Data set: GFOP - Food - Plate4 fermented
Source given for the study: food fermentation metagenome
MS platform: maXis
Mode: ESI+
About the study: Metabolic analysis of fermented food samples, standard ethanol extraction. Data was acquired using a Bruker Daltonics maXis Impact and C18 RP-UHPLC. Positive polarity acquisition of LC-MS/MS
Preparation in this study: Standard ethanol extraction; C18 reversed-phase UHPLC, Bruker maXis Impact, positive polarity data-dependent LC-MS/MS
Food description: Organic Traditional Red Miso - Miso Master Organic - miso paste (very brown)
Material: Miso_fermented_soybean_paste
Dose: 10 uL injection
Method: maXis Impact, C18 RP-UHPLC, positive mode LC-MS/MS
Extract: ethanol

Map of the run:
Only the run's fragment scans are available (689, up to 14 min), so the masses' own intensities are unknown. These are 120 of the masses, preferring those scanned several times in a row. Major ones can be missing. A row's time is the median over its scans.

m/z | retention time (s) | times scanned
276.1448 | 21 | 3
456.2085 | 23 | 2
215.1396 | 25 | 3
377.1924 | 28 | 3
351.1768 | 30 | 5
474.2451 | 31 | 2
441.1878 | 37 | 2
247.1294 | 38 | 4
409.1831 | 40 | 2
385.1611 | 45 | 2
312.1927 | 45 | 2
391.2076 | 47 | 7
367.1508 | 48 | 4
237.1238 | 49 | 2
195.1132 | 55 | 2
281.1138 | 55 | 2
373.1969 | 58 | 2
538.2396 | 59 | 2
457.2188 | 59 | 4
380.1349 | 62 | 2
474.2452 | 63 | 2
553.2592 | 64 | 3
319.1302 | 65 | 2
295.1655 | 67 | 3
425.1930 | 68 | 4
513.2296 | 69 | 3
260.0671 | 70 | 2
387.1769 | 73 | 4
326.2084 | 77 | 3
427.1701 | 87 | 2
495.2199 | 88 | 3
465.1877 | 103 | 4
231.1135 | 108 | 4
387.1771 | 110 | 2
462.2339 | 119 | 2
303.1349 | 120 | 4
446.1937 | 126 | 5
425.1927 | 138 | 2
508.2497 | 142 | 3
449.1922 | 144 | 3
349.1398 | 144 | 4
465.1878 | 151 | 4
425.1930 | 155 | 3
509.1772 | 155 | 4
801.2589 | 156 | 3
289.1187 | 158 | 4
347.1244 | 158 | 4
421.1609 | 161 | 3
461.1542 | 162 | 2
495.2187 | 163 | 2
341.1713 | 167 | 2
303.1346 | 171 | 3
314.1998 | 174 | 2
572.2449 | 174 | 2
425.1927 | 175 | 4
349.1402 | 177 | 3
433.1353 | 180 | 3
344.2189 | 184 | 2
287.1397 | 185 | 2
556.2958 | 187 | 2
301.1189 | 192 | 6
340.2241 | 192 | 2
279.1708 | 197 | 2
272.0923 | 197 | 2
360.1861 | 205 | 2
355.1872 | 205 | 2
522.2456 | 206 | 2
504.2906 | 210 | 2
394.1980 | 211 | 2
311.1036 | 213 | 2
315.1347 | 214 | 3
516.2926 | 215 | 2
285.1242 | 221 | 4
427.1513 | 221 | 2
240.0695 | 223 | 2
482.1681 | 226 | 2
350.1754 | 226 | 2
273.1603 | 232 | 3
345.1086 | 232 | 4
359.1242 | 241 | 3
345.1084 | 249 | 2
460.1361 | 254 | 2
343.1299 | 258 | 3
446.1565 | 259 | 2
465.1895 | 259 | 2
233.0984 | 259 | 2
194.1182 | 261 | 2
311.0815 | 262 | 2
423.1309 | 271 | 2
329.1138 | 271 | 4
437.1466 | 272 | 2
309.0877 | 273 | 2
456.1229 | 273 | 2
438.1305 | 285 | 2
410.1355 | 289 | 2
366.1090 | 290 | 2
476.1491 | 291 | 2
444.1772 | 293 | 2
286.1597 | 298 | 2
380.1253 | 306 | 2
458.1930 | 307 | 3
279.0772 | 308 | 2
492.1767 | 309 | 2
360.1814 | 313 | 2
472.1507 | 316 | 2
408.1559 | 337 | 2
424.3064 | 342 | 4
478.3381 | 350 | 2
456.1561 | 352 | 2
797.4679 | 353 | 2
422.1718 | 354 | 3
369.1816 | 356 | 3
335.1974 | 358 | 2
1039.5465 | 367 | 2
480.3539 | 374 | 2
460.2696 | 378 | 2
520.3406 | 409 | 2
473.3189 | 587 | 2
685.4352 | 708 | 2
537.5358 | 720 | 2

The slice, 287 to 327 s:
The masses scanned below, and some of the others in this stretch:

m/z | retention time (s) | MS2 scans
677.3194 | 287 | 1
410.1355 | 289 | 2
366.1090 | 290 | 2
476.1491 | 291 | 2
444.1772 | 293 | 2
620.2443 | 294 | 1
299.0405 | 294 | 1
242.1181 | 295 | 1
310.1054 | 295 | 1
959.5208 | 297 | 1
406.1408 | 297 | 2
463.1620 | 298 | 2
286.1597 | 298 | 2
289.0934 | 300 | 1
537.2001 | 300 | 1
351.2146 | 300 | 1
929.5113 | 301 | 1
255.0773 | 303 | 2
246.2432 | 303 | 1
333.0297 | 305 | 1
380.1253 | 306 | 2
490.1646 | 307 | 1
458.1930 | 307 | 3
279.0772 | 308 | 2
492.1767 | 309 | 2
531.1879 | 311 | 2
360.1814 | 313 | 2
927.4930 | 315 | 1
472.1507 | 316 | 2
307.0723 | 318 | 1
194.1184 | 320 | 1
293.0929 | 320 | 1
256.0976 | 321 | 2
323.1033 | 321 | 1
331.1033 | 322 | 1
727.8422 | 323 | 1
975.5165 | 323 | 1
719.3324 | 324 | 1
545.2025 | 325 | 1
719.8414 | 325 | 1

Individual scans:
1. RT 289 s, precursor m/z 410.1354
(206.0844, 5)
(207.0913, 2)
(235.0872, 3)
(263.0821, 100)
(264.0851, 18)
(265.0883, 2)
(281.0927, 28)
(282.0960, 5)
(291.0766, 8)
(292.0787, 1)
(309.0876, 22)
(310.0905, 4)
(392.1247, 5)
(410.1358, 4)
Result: C21H20N3O6+; most likely C21H19N3O6 as [M+H]+. No structure assigned.
Structure candidates for C21H19N3O6 [M+H]+, most likely first:
- CC(O)C(NC(=O)c1cc2c([nH]c3ccccc32)c(-c2ccc(CO)o2)n1)C(=O)O (in silico) 0.16
- something else 0.84
Annotated peaks:
- 263.0821 C16H11N2O2+
- 281.0927 C16H13N2O3+
- 291.0766 C17H11N2O3+
- 309.0876 C17H13N2O4+
- 392.1247 C21H18N3O5+ (loss of H2O)
- 410.1358 precursor

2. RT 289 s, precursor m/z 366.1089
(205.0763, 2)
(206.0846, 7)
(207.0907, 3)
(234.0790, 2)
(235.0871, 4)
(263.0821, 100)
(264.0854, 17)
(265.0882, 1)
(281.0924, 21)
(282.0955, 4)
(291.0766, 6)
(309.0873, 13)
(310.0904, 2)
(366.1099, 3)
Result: C19H16N3O5+; most likely C19H15N3O5 as [M+H]+. No structure assigned.
Structure candidates for C19H15N3O5 [M+H]+, most likely first:
- O=C(O)CNC(=O)c1cc2c([nH]c3ccccc32)c(-c2ccc(CO)o2)n1 (in silico) 0.18
- something else 0.82
Annotated peaks:
- 263.0821 C16H11N2O2+
- 281.0924 C16H13N2O3+ (loss of C3H3NO2)
- 291.0766 C17H11N2O3+ (loss of C2H5NO2)
- 309.0873 C17H13N2O4+ (loss of C2H3NO)
- 366.1099 precursor

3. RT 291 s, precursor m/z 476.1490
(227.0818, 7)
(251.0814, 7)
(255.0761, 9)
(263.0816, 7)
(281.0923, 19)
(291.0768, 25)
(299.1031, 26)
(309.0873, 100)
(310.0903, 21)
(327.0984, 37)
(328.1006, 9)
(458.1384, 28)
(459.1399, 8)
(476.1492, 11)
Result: C22H26N3O7S+; most likely C22H25N3O7S as [M+H]+. No structure assigned.
Annotated peaks:
- 227.0818 C13H11N2O2+
- 251.0814 C15H11N2O2+
- 263.0816 C16H11N2O2+
- 281.0923 C16H13N2O3+
- 291.0768 C17H11N2O3+
- 299.1031 C16H15N2O4+
- 309.0873 C17H13N2O4+
- 327.0984 C17H15N2O5+
- 458.1384 C22H24N3O6S+ (loss of H2O)
- 476.1492 precursor

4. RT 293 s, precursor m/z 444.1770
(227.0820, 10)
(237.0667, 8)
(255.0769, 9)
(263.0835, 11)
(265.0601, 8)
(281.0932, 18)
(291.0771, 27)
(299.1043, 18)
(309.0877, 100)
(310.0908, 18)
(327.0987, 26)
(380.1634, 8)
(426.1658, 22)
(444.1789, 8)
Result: C22H26N3O7+; most likely C22H25N3O7 as [M+H]+. No structure assigned. Likely class: Harmala alkaloids.
Annotated peaks:
- 227.0820 C13H11N2O2+
- 237.0667 C14H9N2O2+
- 255.0769 C14H11N2O3+
- 281.0932 C16H13N2O3+
- 299.1043 C16H15N2O4+
- 309.0877 C17H13N2O4+
- 327.0987 C17H15N2O5+
- 426.1658 C22H24N3O6+ (loss of H2O)
- 444.1789 precursor

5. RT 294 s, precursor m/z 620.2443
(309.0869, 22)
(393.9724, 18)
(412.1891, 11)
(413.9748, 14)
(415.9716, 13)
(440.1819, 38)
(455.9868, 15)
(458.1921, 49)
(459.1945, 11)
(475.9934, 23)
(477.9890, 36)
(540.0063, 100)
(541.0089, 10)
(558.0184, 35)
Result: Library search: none. Formula: undetermined. Precursor loses C6H10O5 to 458.1921, C6H12O6 to 440.1819.

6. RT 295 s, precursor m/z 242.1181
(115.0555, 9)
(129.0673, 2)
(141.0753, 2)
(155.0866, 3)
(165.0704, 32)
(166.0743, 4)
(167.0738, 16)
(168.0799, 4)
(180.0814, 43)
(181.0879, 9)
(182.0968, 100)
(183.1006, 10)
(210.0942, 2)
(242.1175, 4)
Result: C15H16NO2+; most likely C15H15NO2 as [M+H]+. No structure assigned.
Annotated peaks:
- 115.0555 C9H7+
- 165.0704 C13H9+ (loss of C2H7NO2)
- 167.0738 C12H9N+•
- 180.0814 C13H10N+ (loss of C2H6O2)
- 182.0968 C13H12N+ (loss of C2H4O2)
- 242.1175 precursor

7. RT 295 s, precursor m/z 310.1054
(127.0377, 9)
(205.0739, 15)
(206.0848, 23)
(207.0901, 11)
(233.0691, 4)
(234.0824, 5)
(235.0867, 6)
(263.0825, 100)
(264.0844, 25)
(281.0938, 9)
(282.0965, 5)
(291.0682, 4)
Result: Ion formula probably C16H17NNaO4+. This ion alone may not settle the call. Much of the strong signal is not assigned to this ion.

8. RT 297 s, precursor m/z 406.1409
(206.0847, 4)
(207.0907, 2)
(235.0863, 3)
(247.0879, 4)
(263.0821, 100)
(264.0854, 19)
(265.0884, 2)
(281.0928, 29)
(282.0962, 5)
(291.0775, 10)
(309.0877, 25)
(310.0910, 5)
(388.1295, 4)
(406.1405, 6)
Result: C22H20N3O5+; most likely C22H19N3O5 as [M+H]+. No structure assigned.
Structure candidates for C22H19N3O5 [M+H]+, most likely first:
- O=C(O)C1CCCN1C(=O)c1cc2c([nH]c3ccccc32)c(-c2ccc(CO)o2)n1 (in silico) 0.21
- something else 0.79
Annotated peaks:
- 263.0821 C16H11N2O2+
- 281.0928 C16H13N2O3+
- 291.0775 C17H11N2O3+
- 309.0877 C17H13N2O4+ (loss of C5H7NO)
- 406.1405 precursor

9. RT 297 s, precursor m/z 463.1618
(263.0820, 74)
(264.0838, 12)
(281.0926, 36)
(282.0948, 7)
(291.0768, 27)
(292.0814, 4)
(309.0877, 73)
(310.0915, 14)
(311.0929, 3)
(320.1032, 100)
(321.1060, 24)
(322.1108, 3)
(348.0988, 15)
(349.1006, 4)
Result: C24H23N4O6+; most likely C24H22N4O6 as [M+H]+. No structure assigned.
Structure candidates for C24H22N4O6 [M+H]+, most likely first:
- O=C(NCC(=O)N1CCCC1C(=O)O)c1cc2c([nH]c3ccccc32)c(-c2ccc(CO)o2)n1 (in silico) 0.20
- something else 0.80
Annotated peaks:
- 263.0820 C16H11N2O2+
- 281.0926 C16H13N2O3+
- 291.0768 C17H11N2O3+
- 309.0877 C17H13N2O4+
- 320.1032 C18H14N3O3+
- 348.0988 C19H14N3O4+

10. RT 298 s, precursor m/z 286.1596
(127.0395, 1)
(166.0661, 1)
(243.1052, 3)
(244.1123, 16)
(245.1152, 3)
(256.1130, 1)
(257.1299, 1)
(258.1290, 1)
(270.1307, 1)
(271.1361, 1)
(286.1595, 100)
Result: C21H20N+; most likely C21H19N as [M+H]+. No structure assigned. Likely class: Indoles and derivatives.
Annotated peaks:
- 243.1052 C18H13N+•
- 244.1123 C18H14N+ (loss of C3H6)
- 256.1130 C19H14N+ (loss of C2H6)
- 258.1290 C19H16N+ (loss of C2H4)
- 286.1595 precursor

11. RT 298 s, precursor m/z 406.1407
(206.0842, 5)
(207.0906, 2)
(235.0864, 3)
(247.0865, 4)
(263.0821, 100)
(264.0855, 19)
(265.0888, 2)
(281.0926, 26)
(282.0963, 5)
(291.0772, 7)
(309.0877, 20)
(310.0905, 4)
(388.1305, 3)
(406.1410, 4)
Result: C22H20N3O5+; most likely C22H19N3O5 as [M+H]+. No structure assigned.
Structure candidates for C22H19N3O5 [M+H]+, most likely first:
- O=C(O)C1CCCN1C(=O)c1cc2c([nH]c3ccccc32)c(-c2ccc(CO)o2)n1 (in silico) 0.21
- something else 0.79
Annotated peaks:
- 263.0821 C16H11N2O2+
- 281.0926 C16H13N2O3+
- 291.0772 C17H11N2O3+
- 309.0877 C17H13N2O4+ (loss of C5H7NO)
- 406.1410 precursor

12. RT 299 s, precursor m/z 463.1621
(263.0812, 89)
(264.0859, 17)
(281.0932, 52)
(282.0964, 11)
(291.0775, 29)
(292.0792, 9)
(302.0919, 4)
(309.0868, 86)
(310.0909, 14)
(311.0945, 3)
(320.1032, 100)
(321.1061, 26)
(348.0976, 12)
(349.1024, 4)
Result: C24H23N4O6+; most likely C24H22N4O6 as [M+H]+. No structure assigned.

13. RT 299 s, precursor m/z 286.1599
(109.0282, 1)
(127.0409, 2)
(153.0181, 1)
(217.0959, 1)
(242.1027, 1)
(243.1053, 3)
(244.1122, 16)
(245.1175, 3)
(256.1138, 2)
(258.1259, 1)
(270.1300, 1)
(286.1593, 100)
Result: C21H20N+; most likely C21H19N as [M+H]+. No structure assigned. Likely class: Indoles and derivatives.
Annotated peaks:
- 243.1053 C18H13N+•
- 244.1122 C18H14N+ (loss of C3H6)
- 256.1138 C19H14N+ (loss of C2H6)
- 286.1593 precursor

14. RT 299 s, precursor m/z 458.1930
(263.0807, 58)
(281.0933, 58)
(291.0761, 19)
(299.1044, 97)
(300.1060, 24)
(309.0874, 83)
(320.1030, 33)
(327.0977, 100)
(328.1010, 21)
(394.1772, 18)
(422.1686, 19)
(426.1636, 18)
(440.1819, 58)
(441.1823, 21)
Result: C23H28N3O7+; most likely C23H27N3O7 as [M+H]+. No structure assigned. A better scan would help confirm this.
Annotated peaks:
- 281.0933 C16H13N2O3+
- 299.1044 C16H15N2O4+
- 309.0874 C17H13N2O4+
- 327.0977 C17H15N2O5+
- 394.1772 C22H24N3O4+ (loss of CH2O2 + H2O)
- 440.1819 C23H26N3O6+ (loss of H2O)

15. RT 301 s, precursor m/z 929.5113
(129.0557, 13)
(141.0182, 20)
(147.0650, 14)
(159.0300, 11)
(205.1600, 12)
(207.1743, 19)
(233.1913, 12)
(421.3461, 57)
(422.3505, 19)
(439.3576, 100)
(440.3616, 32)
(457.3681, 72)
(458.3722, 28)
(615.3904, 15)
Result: C47H77O18+; most likely C47H76O18 as [M+H]+. No structure assigned. Likely class: Prenol lipids.
Structure candidates for C47H76O18 [M+H]+, most likely first:
- CC1OC(OC2C(OC3C(OC4CCC5(C)C(CCC6(C)C5CC=C5C7CC(C)(CO)CC(O)C7(C)CCC56C)C4(C)CO)OC(C(=O)O)C(O)C3O)OCC(O)C2O)C(O)C(O)C1O 0.28
- CC1OC(OC2C(OC3C(OC4CCC5(C)C(CCC6(C)C5CC=C5C7CC(C)(C)C(O)C(O)C7(C)CCC56C)C4(C)CO)OC(C(=O)O)C(O)C3O)OCC(O)C2O)C(O)C(O)C1O 0.03
- something else 0.69
Annotated peaks:
- 129.0557 C6H9O3+
- 141.0182 C6H5O4+
- 147.0650 C6H11O4+
- 159.0300 C6H7O5+
- 205.1600 C14H21O+
- 207.1743 C14H23O+
- 233.1913 C16H25O+
- 439.3576 C30H47O2+
- 457.3681 C30H49O3+
- 615.3904 C36H55O8+

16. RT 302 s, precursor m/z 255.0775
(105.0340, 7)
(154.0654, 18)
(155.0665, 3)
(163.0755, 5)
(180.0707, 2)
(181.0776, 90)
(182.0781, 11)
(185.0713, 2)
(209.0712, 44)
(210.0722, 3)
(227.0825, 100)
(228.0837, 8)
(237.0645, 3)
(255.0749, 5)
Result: C14H11N2O3+; most likely C14H10N2O3 as [M+H]+. No structure assigned.
Structure candidates for C14H10N2O3 [M+H]+, most likely first:
- 9H-Pyrido(3,4-b)indole-3-carboxylic acid, 1-acetyl-, CC(=O)c1nc(C(=O)O)cc2c1[nH]c1ccccc12 0.15
- O=C(O)c1cc2c([nH]c3ccccc32)c(C=CO)n1 (in silico) 0.10
- something else 0.75
Annotated peaks:
- 105.0340 C7H5O+
- 154.0654 C11H8N+
- 181.0776 C12H9N2+ (loss of C2H2O3)
- 209.0712 C13H9N2O+ (loss of CH2O2)
- 227.0825 C13H11N2O2+ (loss of CO)
- 255.0749 precursor

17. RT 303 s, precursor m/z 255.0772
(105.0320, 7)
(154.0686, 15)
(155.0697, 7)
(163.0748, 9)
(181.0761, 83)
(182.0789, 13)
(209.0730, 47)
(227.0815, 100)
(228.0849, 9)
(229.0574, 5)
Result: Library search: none. Formula: undetermined. Precursor loses CO to 227.0815, CH2O2 to 209.0730, C2H2O3 to 181.0761.

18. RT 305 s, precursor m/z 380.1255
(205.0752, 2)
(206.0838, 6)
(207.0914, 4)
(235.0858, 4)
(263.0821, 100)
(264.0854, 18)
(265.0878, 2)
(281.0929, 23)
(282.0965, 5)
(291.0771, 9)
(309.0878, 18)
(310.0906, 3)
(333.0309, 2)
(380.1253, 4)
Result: C20H18N3O5+; most likely C20H17N3O5 as [M+H]+. No structure assigned.
Structure candidates for C20H17N3O5 [M+H]+, most likely first:
- CC(NC(=O)c1cc2c([nH]c3ccccc32)c(-c2ccc(CO)o2)n1)C(=O)O (in silico) 0.20
- something else 0.80
Annotated peaks:
- 263.0821 C16H11N2O2+
- 281.0929 C16H13N2O3+ (loss of C4H5NO2)
- 291.0771 C17H11N2O3+ (loss of C3H7NO2)
- 309.0878 C17H13N2O4+ (loss of C3H5NO)
- 380.1253 precursor

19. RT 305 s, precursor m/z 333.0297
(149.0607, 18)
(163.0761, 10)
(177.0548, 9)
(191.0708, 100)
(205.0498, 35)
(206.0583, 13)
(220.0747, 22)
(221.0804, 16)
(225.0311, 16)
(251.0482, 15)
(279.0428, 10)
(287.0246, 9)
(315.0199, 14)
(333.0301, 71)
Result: C14H14Cl2O5, seen as [M+H]+. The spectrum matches 3-(3,3-dichloro-2-hydroxypropyl)-6,8-dimethoxyisochromen-1-one, C(c1cc2cc(OC)cc(OC)c2c(=O)o1)C(O)C(Cl)Cl (MSI level 2). Compound class: Phenylpropanoids and polyketides / Isocoumarins and derivatives.
Annotated peaks:
- 149.0607 C9H9O2+
- 163.0761 C10H11O2+
- 177.0548 C10H9O3+
- 191.0708 C11H11O3+
- 205.0498 C11H9O4+ from *c1cc2cc(OC)cc(OC)c2c(=O)o1
- 206.0583 C11H10O4+•
- 225.0311 C11H10ClO3+
- 251.0482 C13H12ClO3+ (loss of CH3ClO2)
- 279.0428 C14H12ClO4+
- 287.0246 C13H13Cl2O3+ (loss of CH2O2)
- 315.0199 C14H13Cl2O4+ (loss of H2O)
- 333.0301 precursor

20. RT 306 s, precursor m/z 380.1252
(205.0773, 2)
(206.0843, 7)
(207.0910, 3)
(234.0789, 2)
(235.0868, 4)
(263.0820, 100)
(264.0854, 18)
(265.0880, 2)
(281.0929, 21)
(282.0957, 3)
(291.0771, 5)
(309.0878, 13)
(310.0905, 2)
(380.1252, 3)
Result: C20H18N3O5+; most likely C20H17N3O5 as [M+H]+. No structure assigned.
Structure candidates for C20H17N3O5 [M+H]+, most likely first:
- CC(NC(=O)c1cc2c([nH]c3ccccc32)c(-c2ccc(CO)o2)n1)C(=O)O (in silico) 0.20
- something else 0.80
Annotated peaks:
- 235.0868 C15H11N2O+
- 263.0820 C16H11N2O2+
- 281.0929 C16H13N2O3+ (loss of C4H5NO2)
- 291.0771 C17H11N2O3+ (loss of C3H7NO2)
- 309.0878 C17H13N2O4+ (loss of C3H5NO)
- 380.1252 precursor

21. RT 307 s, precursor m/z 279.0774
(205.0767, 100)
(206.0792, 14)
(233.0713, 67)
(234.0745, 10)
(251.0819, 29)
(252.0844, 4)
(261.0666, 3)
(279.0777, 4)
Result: C16H11N2O3+; most likely C16H10N2O3 as [M+H]+. No structure assigned.
Structure candidates for C16H10N2O3 [M+H]+, most likely first:
- 1-(furan-3-yl)-9H-pyrido[3,4-b]indole-3-carboxylic acid, O=C(O)c1cc2c([nH]c3ccccc32)c(-c2ccoc2)n1 0.17
- Dehydroxymethylflazine, O=C(O)c1cc2c([nH]c3ccccc32)c(-c2ccco2)n1 0.15
- something else 0.68
Annotated peaks:
- 205.0767 C14H9N2+ (loss of C2H2O3)
- 233.0713 C15H9N2O+ (loss of CH2O2)
- 251.0819 C15H11N2O2+ (loss of CO)
- 279.0777 precursor

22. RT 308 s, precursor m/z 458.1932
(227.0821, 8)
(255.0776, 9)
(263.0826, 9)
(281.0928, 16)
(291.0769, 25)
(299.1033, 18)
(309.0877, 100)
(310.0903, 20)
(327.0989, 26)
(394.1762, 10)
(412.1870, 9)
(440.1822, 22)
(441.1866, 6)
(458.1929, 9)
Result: C23H28N3O7+; most likely C23H27N3O7 as [M+H]+. No structure assigned.
Annotated peaks:
- 227.0821 C13H11N2O2+
- 255.0776 C14H11N2O3+
- 263.0826 C16H11N2O2+
- 281.0928 C16H13N2O3+
- 299.1033 C16H15N2O4+
- 309.0877 C17H13N2O4+
- 327.0989 C17H15N2O5+
- 394.1762 C22H24N3O4+ (loss of CH2O2 + H2O)
- 412.1870 C22H26N3O5+ (loss of CH2O2)
- 440.1822 C23H26N3O6+ (loss of H2O)
- 458.1929 precursor

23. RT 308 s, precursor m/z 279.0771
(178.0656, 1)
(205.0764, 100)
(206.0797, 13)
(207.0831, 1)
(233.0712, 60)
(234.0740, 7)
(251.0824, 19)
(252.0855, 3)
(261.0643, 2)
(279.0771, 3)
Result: C16H11N2O3+; most likely C16H10N2O3 as [M+H]+. No structure assigned.
Structure candidates for C16H10N2O3 [M+H]+, most likely first:
- 1-(furan-3-yl)-9H-pyrido[3,4-b]indole-3-carboxylic acid, O=C(O)c1cc2c([nH]c3ccccc32)c(-c2ccoc2)n1 0.17
- Dehydroxymethylflazine, O=C(O)c1cc2c([nH]c3ccccc32)c(-c2ccco2)n1 0.15
- something else 0.68
Annotated peaks:
- 205.0764 C14H9N2+ (loss of C2H2O3)
- 233.0712 C15H9N2O+ (loss of CH2O2)
- 251.0824 C15H11N2O2+ (loss of CO)
- 279.0771 precursor

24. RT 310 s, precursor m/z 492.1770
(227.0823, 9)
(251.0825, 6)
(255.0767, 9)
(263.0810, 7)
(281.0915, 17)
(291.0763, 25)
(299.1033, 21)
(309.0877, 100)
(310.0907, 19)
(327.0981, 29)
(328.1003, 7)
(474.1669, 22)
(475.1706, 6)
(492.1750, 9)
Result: C26H26N3O7+; most likely C26H25N3O7 as [M+H]+. No structure assigned. Likely class: Carboxylic acids and derivatives.
Annotated peaks:
- 227.0823 C13H11N2O2+
- 251.0825 C15H11N2O2+
- 255.0767 C14H11N2O3+
- 291.0763 C17H11N2O3+
- 299.1033 C16H15N2O4+
- 309.0877 C17H13N2O4+
- 327.0981 C17H15N2O5+
- 474.1669 C26H24N3O6+ (loss of H2O)
- 492.1750 precursor

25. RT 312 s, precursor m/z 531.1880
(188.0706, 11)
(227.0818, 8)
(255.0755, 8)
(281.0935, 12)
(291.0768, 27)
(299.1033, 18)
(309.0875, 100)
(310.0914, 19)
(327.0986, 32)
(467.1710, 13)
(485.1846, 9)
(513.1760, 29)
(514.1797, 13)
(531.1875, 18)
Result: C28H27N4O7+; most likely C28H26N4O7 as [M+H]+. No structure assigned.
Annotated peaks:
- 188.0706 C11H10NO2+
- 227.0818 C13H11N2O2+
- 281.0935 C16H13N2O3+
- 291.0768 C17H11N2O3+
- 299.1033 C16H15N2O4+
- 309.0875 C17H13N2O4+
- 327.0986 C17H15N2O5+
- 467.1710 C24H25N3O7+•
- 485.1846 C27H25N4O5+ (loss of CH2O2)
- 531.1875 precursor

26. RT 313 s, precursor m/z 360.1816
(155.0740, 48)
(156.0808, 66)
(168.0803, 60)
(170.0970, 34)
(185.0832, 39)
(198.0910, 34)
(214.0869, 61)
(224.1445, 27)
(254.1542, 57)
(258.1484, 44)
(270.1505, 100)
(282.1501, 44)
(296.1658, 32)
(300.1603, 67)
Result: C20H26NO5+; most likely C20H25NO5 as [M+H]+. No structure assigned.
Annotated peaks:
- 155.0740 C11H9N+•
- 156.0808 C11H10N+
- 170.0970 C12H12N+
- 185.0832 C12H11NO+•
- 198.0910 C13H12NO+
- 214.0869 C13H12NO2+
- 224.1445 C16H18N+
- 254.1542 C17H20NO+
- 270.1505 C17H20NO2+ (loss of C3H6O3)
- 282.1501 C18H20NO2+ (loss of C2H6O3)
- 296.1658 C19H22NO2+ (loss of CH2O2 + H2O)
- 300.1603 C18H22NO3+ (loss of C2H4O2)

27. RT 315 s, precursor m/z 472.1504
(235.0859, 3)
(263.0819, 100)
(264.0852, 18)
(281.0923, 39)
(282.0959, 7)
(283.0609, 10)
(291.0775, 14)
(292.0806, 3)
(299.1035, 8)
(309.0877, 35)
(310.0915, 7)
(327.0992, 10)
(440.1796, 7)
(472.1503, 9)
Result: C26H22N3O6+; most likely C26H21N3O6 as [M+H]+. No structure assigned.
Structure candidates for C26H21N3O6 [M+H]+, most likely first:
- O=C(NC(Cc1ccc(O)cc1)C(=O)O)c1cc2c([nH]c3ccccc32)c(-c2ccc(CO)o2)n1 (in silico) 0.21
- something else 0.79
Annotated peaks:
- 263.0819 C16H11N2O2+
- 281.0923 C16H13N2O3+
- 283.0609 C16H11O5+
- 291.0775 C17H11N2O3+
- 299.1035 C16H15N2O4+
- 309.0877 C17H13N2O4+
- 327.0992 C17H15N2O5+
- 472.1503 precursor

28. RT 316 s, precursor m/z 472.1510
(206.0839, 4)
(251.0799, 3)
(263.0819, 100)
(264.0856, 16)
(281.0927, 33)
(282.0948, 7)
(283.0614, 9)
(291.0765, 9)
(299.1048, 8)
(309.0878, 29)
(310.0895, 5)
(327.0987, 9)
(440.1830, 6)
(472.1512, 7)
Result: C26H22N3O6+; most likely C26H21N3O6 as [M+H]+. No structure assigned. A better scan would help confirm this.
Structure candidates for C26H21N3O6 [M+H]+, most likely first:
- O=C(NC(Cc1ccc(O)cc1)C(=O)O)c1cc2c([nH]c3ccccc32)c(-c2ccc(CO)o2)n1 (in silico) 0.17
- something else 0.83
Annotated peaks:
- 263.0819 C16H11N2O2+
- 281.0927 C16H13N2O3+
- 283.0614 C16H11O5+
- 291.0765 C17H11N2O3+
- 309.0878 C17H13N2O4+
- 327.0987 C17H15N2O5+
- 472.1512 precursor

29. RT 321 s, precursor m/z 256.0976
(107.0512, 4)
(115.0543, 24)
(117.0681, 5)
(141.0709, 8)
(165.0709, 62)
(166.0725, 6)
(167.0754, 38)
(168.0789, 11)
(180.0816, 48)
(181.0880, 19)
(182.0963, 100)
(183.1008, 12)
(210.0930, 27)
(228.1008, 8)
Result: C15H14NO3+; most likely C15H13NO3 as [M+H]+. No structure assigned.
Structure candidates for C15H13NO3 [M+H]+, most likely first:
- O=Cc1ccc2n1C(Cc1ccccc1)C(=O)OC2 0.37
- O=C(O)Cc1cc2c([nH]1)C(=O)c1ccccc1CC2 0.04
- something else 0.59
Annotated peaks:
- 115.0543 C9H7+
- 141.0709 C11H9+
- 165.0709 C13H9+ (loss of C2H5NO3)
- 180.0816 C13H10N+ (loss of C2H4O3)
- 182.0963 C13H12N+ (loss of C2H2O3)
- 210.0930 C14H12NO+ (loss of CH2O2)

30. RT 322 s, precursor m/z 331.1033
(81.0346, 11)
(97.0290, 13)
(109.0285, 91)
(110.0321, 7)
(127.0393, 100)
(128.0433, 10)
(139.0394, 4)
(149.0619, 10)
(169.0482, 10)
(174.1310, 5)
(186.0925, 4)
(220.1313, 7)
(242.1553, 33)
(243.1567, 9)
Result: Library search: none. Formula: undetermined. Low-mass fragments fit 127.0393 C6H7O3+, 109.0285 C6H5O2+, 97.0290 C5H5O2+.

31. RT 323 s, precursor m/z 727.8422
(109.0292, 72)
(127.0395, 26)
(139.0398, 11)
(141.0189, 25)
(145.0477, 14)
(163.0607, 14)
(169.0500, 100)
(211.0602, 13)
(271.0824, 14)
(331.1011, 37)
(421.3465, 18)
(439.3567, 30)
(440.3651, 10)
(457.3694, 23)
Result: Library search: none. Formula: undetermined. Low-mass fragments fit 169.0500 C8H9O4+, 163.0607 C6H11O5+, 141.0189 C6H5O4+, 139.0398 C7H7O3+, 127.0395 C6H7O3+, 109.0292 C6H5O2+.

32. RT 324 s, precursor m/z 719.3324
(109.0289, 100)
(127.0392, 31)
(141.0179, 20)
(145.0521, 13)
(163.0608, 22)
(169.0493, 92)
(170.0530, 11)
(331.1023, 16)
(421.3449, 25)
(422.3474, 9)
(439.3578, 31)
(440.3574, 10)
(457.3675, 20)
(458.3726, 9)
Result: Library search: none. Formula: undetermined. Low-mass fragments fit 163.0608 C6H11O5+, 127.0392 C6H7O3+, 109.0289 C6H5O2+. Commonly read as 163.0608 (hexose oxonium), though other structures fit.

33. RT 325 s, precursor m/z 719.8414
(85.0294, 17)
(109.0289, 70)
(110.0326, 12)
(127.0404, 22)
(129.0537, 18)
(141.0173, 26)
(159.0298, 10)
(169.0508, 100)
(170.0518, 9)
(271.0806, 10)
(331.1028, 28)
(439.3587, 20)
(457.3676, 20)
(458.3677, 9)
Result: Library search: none. Formula: undetermined. Low-mass fragments fit 109.0289 C6H5O2+.

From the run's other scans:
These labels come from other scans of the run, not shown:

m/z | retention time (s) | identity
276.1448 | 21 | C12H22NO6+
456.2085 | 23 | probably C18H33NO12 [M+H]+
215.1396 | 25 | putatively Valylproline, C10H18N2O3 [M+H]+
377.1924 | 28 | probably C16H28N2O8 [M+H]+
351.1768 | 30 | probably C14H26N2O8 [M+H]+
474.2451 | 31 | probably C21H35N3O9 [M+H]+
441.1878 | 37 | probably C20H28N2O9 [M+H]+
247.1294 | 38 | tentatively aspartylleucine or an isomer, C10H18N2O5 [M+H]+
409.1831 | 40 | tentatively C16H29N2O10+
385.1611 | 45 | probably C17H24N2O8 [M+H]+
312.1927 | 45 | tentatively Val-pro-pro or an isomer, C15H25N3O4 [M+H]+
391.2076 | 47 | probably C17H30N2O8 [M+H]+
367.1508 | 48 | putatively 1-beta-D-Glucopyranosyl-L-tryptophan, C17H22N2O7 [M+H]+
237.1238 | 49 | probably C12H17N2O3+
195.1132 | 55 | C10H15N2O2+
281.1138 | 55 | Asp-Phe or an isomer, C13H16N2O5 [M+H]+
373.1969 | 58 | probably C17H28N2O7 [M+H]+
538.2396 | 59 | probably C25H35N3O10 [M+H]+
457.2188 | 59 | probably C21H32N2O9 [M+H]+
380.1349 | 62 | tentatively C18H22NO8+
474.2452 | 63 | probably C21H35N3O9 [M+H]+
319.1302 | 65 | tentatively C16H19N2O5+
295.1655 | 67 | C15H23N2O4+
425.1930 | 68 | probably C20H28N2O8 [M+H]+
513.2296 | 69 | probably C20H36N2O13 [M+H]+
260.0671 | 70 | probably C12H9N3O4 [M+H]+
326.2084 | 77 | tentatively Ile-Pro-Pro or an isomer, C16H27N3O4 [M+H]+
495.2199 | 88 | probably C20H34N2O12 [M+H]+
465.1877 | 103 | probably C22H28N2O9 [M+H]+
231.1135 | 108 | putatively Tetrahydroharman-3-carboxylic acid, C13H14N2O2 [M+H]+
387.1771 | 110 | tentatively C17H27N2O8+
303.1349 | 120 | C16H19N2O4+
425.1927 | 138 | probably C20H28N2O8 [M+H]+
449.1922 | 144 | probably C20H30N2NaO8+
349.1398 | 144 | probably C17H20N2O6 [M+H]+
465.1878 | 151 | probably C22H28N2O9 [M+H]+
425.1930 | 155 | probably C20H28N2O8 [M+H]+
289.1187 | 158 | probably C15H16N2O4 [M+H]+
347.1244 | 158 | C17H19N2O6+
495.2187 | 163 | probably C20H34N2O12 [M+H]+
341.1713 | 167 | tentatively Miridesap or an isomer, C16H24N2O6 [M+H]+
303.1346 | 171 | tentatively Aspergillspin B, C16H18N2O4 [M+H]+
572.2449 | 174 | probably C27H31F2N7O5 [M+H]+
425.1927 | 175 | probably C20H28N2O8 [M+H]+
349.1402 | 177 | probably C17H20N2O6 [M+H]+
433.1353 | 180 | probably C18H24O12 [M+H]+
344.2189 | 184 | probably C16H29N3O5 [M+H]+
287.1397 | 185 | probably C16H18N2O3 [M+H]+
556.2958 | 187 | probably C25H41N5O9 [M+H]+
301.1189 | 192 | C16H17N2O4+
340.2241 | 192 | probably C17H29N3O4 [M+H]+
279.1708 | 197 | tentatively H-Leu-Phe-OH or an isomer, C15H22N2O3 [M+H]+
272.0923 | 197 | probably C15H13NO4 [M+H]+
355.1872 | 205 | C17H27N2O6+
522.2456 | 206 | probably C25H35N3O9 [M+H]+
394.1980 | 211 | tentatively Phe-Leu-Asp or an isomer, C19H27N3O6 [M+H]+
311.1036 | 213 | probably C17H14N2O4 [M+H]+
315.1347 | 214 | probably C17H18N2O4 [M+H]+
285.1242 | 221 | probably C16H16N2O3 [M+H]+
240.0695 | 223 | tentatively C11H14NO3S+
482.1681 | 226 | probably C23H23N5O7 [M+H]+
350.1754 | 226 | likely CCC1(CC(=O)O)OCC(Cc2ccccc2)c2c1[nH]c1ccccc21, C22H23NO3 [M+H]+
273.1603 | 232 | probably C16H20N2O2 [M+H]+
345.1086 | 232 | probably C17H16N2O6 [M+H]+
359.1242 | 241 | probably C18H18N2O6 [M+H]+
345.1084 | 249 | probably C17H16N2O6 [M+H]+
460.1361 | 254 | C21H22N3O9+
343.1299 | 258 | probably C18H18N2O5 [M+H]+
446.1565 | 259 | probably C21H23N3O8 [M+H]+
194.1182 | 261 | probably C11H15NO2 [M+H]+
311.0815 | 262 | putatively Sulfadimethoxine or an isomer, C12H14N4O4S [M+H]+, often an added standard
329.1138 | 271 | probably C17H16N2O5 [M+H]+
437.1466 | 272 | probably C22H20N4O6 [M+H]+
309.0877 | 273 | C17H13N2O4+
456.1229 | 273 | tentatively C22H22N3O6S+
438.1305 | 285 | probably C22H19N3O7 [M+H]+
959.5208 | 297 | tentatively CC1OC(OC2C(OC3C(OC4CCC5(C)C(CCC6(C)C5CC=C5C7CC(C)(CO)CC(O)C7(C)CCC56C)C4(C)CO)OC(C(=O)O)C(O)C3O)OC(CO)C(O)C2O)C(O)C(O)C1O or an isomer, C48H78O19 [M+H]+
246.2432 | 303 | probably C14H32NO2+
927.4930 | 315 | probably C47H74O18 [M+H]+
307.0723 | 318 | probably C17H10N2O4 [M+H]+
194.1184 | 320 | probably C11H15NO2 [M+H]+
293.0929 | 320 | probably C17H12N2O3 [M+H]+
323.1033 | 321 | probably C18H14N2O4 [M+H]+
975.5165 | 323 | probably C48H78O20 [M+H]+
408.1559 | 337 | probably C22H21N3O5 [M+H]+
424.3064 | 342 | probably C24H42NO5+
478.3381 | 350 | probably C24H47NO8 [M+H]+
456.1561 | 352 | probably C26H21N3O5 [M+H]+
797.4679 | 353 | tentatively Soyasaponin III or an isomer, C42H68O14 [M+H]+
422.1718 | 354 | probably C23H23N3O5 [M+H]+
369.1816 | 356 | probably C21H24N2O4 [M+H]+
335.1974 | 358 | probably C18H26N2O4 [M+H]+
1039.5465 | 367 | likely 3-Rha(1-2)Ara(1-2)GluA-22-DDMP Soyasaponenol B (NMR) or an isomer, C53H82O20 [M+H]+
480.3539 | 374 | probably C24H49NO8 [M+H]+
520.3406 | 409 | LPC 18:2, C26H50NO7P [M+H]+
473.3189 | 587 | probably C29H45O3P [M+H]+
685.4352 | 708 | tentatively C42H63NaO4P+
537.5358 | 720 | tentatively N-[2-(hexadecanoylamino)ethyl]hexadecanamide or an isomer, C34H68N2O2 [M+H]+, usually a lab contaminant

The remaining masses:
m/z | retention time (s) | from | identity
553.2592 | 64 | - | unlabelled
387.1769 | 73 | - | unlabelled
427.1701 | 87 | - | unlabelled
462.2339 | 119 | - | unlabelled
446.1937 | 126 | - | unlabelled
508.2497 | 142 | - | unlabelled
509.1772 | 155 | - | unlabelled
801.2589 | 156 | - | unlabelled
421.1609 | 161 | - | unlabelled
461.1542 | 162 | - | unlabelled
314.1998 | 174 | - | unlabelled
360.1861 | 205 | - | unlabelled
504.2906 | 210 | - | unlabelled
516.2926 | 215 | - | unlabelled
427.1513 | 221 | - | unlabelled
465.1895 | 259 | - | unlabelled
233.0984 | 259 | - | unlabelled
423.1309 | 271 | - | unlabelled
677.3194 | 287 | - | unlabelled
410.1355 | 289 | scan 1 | probably C21H19N3O6 [M+H]+
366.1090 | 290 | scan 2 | probably C19H15N3O5 [M+H]+
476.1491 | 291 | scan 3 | probably C22H25N3O7S [M+H]+
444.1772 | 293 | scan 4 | probably C22H25N3O7 [M+H]+
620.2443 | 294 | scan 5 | unlabelled
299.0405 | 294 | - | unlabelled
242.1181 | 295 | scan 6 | probably C15H15NO2 [M+H]+
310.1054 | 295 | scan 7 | tentatively C16H17NNaO4+ (the spectrum may be mixed)
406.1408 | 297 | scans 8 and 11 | probably C22H19N3O5 [M+H]+
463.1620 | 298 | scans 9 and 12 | probably C24H22N4O6 [M+H]+
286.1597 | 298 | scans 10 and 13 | probably C21H19N [M+H]+
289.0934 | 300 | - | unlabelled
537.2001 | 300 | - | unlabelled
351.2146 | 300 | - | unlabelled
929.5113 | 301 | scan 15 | probably C47H76O18 [M+H]+
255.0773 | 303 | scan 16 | probably C14H10N2O3 [M+H]+
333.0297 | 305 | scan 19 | putatively 3-(3,3-dichloro-2-hydroxypropyl)-6,8-dimethoxyisochromen-1-one, C14H14Cl2O5 [M+H]+
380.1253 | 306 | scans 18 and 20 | probably C20H17N3O5 [M+H]+
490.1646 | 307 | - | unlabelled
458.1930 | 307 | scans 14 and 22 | probably C23H27N3O7 [M+H]+
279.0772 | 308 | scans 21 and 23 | probably C16H10N2O3 [M+H]+
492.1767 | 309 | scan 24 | probably C26H25N3O7 [M+H]+
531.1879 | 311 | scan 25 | probably C28H26N4O7 [M+H]+
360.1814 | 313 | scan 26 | probably C20H25NO5 [M+H]+
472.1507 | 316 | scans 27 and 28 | probably C26H21N3O6 [M+H]+
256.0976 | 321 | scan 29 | probably C15H13NO3 [M+H]+
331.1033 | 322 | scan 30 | unlabelled
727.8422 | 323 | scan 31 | unlabelled
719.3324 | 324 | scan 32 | unlabelled
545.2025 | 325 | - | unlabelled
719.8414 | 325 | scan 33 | unlabelled
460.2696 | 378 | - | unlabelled